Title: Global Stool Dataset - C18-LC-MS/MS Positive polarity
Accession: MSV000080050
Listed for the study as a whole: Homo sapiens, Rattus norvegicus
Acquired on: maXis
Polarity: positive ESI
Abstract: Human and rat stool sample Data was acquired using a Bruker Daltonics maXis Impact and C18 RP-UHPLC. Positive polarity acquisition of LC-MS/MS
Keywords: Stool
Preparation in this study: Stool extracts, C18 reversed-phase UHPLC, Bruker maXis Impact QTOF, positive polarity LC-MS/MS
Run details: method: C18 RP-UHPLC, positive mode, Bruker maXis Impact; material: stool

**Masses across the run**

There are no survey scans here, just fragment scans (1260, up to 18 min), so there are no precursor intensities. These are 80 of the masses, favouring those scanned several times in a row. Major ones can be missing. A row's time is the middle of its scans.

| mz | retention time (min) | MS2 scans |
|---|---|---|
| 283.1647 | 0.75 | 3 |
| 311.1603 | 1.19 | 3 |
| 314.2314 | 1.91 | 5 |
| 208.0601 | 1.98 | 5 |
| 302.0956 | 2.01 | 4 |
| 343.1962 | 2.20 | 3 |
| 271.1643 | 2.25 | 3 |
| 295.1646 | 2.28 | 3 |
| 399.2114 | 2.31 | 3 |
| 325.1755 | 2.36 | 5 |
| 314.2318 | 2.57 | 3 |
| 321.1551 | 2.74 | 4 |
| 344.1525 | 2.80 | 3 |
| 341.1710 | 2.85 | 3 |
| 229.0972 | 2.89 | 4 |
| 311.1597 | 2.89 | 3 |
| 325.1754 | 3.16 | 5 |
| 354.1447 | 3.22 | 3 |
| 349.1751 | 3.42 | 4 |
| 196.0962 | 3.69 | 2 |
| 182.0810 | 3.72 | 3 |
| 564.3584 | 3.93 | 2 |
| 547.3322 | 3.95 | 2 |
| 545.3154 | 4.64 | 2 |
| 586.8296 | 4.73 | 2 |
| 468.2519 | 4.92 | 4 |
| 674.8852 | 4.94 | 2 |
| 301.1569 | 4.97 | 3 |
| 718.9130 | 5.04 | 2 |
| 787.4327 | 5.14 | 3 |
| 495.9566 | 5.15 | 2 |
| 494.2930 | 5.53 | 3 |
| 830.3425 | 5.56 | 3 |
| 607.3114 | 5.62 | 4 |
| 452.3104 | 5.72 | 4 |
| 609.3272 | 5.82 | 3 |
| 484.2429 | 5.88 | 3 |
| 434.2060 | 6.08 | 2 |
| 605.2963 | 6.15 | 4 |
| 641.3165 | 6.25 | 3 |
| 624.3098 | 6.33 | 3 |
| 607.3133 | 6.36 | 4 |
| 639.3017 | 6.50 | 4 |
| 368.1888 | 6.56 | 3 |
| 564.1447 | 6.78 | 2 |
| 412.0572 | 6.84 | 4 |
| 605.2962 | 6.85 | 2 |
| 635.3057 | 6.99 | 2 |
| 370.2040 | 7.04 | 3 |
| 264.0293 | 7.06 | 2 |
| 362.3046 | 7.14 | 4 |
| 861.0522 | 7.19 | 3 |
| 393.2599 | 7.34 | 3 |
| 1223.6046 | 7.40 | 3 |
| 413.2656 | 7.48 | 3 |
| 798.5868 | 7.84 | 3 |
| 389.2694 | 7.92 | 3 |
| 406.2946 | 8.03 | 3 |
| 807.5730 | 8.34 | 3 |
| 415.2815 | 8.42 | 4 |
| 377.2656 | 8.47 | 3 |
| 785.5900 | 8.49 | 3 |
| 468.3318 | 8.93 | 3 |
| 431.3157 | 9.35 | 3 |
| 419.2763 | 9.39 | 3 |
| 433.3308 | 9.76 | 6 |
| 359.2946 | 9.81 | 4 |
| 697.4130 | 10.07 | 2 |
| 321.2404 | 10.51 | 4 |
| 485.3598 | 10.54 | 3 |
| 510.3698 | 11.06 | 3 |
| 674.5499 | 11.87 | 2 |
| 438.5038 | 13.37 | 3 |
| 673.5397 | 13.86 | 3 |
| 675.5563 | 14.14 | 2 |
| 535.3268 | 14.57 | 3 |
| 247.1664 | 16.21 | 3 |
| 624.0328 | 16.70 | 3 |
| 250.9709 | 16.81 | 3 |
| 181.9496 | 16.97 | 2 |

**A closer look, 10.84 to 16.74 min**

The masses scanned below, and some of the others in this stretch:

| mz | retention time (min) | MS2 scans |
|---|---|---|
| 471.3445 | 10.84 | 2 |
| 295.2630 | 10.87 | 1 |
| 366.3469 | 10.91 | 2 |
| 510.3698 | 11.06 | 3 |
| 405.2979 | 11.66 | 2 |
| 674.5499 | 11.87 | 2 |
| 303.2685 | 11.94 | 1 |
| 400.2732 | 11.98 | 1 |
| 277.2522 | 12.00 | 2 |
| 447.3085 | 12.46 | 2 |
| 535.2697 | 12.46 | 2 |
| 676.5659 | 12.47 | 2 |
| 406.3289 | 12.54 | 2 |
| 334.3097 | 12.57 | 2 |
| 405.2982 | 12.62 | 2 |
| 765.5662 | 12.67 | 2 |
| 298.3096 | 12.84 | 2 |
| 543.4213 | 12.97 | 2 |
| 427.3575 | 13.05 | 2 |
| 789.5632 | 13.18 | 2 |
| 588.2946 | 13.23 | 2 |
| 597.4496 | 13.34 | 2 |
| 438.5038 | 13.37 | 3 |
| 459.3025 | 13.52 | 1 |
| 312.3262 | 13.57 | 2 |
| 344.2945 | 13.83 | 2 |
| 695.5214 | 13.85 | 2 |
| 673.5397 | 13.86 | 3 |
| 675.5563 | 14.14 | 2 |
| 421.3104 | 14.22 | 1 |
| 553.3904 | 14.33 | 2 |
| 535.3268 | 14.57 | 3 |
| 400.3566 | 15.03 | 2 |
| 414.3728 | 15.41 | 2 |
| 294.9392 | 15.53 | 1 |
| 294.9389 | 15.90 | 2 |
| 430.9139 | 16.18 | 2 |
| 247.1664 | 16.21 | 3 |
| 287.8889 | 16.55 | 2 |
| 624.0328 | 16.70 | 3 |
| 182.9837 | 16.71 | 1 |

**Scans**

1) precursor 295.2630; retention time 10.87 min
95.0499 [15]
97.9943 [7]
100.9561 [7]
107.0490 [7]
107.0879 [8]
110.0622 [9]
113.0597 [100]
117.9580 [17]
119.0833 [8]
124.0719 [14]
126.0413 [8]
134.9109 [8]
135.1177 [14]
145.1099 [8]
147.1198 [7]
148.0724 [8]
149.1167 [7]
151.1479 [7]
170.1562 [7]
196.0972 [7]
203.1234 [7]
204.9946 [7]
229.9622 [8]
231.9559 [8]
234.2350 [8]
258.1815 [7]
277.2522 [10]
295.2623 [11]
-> The ion is C19H35O2+.

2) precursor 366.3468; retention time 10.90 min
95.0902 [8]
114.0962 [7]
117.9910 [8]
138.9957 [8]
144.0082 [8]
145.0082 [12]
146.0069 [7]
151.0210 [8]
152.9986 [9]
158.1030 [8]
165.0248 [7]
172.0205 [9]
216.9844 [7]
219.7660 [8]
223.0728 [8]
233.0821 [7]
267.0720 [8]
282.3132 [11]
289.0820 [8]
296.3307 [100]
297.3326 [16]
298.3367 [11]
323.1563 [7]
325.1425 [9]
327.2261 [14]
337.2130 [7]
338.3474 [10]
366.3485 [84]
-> Formula: undetermined. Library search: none.

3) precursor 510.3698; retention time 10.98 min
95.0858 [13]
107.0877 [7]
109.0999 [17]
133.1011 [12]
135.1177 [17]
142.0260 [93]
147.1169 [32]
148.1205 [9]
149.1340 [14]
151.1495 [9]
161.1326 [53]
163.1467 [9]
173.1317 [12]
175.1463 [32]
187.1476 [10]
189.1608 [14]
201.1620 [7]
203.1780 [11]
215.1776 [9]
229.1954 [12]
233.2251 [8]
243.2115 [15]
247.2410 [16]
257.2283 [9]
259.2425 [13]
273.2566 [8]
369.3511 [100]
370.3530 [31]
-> [M+H]+ of C29H52NO4P; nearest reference CC(C)CCCC(C)C1CCC2C3CC=C4CC(OP(=O)(O)OCCN)CCC4(C)C3CCC12C, or a close isomer.

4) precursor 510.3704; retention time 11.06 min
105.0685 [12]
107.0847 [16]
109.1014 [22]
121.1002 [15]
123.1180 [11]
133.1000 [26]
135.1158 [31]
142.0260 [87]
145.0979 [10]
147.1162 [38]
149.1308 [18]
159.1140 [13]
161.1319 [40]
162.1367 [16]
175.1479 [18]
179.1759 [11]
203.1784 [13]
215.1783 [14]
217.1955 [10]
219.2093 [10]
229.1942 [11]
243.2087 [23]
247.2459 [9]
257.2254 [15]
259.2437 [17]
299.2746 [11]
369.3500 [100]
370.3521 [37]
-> [M+H]+ of C29H52NO4P; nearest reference CC(C)CCCC(C)C1CCC2C3CC=C4CC(OP(=O)(O)OCCN)CCC4(C)C3CCC12C, or a close isomer.

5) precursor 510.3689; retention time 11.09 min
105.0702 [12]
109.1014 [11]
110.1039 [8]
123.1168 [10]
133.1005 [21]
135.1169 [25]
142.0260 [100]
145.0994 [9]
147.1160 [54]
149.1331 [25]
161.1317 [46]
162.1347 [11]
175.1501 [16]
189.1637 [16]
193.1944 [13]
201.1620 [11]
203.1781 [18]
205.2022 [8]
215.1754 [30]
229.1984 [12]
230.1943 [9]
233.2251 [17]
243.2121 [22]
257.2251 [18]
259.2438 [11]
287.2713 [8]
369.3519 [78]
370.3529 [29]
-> [M+H]+ of C29H52NO4P; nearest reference CC(C)CCCC(C)C1CCC2C3CC=C4CC(OP(=O)(O)OCCN)CCC4(C)C3CCC12C, or a close isomer.

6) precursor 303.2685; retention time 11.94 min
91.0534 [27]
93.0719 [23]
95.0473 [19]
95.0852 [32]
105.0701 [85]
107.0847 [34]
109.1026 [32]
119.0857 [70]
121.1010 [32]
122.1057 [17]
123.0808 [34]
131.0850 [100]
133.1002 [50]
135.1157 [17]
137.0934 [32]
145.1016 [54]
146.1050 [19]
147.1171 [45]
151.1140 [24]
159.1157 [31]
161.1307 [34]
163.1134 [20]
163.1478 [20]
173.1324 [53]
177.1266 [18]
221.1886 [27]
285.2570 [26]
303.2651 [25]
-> The ion is C21H35O+.

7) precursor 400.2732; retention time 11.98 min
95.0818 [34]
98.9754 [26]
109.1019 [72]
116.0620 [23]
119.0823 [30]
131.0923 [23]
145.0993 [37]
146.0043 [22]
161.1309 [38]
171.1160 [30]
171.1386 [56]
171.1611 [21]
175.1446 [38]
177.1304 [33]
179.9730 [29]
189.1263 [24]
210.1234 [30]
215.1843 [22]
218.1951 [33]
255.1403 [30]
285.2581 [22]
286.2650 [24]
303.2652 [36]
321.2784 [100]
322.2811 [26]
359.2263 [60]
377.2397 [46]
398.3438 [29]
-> Low-mass fragments fit 171.1160 C13H15+. Formula: undetermined. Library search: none.

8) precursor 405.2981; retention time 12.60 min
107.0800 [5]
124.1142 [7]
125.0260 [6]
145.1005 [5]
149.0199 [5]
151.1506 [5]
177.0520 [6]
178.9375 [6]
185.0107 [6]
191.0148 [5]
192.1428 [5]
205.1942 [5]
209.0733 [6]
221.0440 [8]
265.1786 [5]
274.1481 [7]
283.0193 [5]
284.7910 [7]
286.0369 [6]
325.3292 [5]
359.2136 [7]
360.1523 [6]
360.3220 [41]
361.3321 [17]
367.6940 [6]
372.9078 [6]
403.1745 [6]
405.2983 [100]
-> Low-mass fragments fit 145.1005 C11H13+. Formula: undetermined. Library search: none.

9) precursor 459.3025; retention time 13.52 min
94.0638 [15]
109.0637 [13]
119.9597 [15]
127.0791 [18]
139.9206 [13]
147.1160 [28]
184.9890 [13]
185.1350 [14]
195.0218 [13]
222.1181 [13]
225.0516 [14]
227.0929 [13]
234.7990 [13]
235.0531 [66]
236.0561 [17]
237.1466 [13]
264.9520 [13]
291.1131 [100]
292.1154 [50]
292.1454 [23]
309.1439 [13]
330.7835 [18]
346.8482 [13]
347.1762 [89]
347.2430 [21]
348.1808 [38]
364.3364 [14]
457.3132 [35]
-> Tentative composition C28H44O3P+. Some main peaks are unassigned, so the spectrum may be mixed.

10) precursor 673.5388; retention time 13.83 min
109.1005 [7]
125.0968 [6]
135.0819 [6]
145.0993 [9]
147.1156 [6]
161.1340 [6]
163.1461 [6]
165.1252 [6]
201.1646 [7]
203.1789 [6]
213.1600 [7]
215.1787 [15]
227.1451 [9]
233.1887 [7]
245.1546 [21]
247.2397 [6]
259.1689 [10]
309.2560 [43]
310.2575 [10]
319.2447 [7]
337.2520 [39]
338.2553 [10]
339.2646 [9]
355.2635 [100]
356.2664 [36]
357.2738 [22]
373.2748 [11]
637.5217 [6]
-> [M+H]+ of C42H72O6; probably CCCCCCCCC=CCCCCCCCC(=O)OC1CCC2(C)C(C1)CC(O)C1C2CC(O)C2(C)C(C(C)CCC(=O)O)CCC12 or a near isomer. A better scan would help confirm this.

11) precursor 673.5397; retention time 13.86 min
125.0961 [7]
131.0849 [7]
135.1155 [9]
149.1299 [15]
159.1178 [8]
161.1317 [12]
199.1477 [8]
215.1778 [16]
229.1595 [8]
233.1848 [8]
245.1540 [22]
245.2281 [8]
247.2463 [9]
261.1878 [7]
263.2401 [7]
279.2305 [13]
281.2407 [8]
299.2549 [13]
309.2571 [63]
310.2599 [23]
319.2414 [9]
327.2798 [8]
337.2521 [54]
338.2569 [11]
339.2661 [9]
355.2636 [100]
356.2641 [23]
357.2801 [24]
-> Likely formula C42H72O6 ([M+H]+, ion C42H73O6+). Class: Steroids and steroid derivatives.
Candidates for C42H72O6 [M+H]+, with the chance of each: CCCCCCC(O)CCCCCCCCCCC(=O)OC1CCC2(C)C(CCC3C2CC(=O)C2(C)C(C(C)CCC(=O)O)CCC32)C1 (in silico), p=9%; CCCCCCCCC=CCCCCCCCC(=O)OC1CCC2(C)C(C1)CC(O)C1C2CC(O)C2(C)C(C(C)CCC(=O)O)CCC12, p=7%; other, p=84%

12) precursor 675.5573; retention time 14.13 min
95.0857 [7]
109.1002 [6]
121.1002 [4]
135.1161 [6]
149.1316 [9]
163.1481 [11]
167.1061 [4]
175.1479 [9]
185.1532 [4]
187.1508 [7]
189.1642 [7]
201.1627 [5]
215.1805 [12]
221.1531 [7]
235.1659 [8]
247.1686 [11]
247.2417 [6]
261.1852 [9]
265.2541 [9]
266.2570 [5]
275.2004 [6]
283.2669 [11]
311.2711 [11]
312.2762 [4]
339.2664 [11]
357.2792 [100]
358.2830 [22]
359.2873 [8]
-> The ion is C42H75O6+.

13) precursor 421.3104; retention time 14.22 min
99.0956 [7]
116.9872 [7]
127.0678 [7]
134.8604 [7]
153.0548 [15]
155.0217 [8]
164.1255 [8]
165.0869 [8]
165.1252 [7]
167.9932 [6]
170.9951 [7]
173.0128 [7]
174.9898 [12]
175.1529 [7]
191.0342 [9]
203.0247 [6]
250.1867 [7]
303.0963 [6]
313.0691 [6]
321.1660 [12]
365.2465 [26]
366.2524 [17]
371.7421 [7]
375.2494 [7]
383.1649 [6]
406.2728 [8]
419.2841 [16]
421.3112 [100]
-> Precursor loses C4H8 to 365.2465. Low-mass fragments fit 153.0548 C8H9O3+. Formula: undetermined. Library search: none.

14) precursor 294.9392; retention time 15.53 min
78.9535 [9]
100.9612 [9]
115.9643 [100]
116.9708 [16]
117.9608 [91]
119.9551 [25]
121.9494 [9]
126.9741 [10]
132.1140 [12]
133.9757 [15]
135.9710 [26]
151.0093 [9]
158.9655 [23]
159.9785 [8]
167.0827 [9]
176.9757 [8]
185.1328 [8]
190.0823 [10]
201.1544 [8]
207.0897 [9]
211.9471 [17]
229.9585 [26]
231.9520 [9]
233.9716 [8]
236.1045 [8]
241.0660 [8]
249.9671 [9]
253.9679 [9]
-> Likely salt cluster ion.

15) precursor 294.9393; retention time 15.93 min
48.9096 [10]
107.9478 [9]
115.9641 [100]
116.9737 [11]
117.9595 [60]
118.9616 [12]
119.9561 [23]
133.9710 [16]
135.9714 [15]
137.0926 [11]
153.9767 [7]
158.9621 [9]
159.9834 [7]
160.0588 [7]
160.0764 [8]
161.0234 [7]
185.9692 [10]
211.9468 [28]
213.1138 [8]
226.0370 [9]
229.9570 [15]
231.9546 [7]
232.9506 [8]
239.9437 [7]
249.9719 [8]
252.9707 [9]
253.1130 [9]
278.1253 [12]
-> Likely salt cluster ion.

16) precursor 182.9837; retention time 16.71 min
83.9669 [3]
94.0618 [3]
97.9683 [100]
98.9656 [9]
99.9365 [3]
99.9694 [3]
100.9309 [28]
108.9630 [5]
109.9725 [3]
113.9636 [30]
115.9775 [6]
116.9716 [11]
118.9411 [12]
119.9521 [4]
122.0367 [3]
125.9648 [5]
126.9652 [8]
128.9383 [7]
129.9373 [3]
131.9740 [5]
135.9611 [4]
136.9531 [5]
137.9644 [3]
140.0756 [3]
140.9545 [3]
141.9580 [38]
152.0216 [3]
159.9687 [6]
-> Likely inorganic or metal-containing ion.

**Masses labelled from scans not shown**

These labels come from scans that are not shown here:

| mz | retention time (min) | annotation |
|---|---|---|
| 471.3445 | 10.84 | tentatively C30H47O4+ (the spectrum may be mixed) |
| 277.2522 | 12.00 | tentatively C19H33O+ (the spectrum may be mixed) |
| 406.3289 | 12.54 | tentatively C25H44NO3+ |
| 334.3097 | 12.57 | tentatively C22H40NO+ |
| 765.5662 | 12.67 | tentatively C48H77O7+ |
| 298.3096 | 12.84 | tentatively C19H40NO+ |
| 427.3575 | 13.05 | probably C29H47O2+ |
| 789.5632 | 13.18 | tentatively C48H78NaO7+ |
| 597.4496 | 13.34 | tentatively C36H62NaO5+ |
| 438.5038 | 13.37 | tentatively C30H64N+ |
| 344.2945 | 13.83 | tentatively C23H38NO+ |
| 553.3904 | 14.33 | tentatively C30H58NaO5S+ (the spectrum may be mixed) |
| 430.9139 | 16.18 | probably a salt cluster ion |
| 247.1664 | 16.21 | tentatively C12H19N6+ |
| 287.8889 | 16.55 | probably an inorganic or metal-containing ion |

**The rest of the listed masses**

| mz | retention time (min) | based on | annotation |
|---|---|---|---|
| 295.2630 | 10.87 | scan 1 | C19H35O2+ |
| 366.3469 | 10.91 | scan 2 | unknown |
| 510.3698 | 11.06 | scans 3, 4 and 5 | tentatively CC(C)CCCC(C)C1CCC2C3CC=C4CC(OP(=O)(O)OCCN)CCC4(C)C3CCC12C or an isomer, C29H52NO4P [M+H]+ |
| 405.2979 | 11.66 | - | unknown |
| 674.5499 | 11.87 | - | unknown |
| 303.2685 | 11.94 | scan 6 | C21H35O+ |
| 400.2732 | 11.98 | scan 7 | unknown |
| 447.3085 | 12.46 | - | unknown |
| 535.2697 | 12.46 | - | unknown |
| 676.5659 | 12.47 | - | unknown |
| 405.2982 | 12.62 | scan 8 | unknown |
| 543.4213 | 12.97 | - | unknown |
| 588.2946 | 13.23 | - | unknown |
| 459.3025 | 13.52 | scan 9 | tentatively C28H44O3P+ (the spectrum may be mixed) |
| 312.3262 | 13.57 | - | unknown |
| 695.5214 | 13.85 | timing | probably [M+Na]+ of the molecule that gives 673.5397 (C42H72O6) |
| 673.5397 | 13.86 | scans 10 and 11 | likely CCCCCCCCC=CCCCCCCCC(=O)OC1CCC2(C)C(C1)CC(O)C1C2CC(O)C2(C)C(C(C)CCC(=O)O)CCC12 or an isomer, C42H72O6 [M+H]+ |
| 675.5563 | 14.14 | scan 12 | C42H75O6+ |
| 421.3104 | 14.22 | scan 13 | unknown |
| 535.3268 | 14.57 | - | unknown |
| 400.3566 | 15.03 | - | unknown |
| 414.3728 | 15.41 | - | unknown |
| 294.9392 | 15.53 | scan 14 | probably a salt cluster ion |
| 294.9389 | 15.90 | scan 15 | probably a salt cluster ion |
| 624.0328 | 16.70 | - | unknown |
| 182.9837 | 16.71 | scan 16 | probably an inorganic or metal-containing ion |

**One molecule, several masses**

- At 13.86 min, 2 masses probably come from one molecule, likely CCCCCCCCC=CCCCCCCCC(=O)OC1CCC2(C)C(C1)CC(O)C1C2CC(O)C2(C)C(C(C)CCC(=O)O)CCC12 or an isomer (C42H72O6): 673.5397 [M+H]+ and 695.5214 [M+Na]+.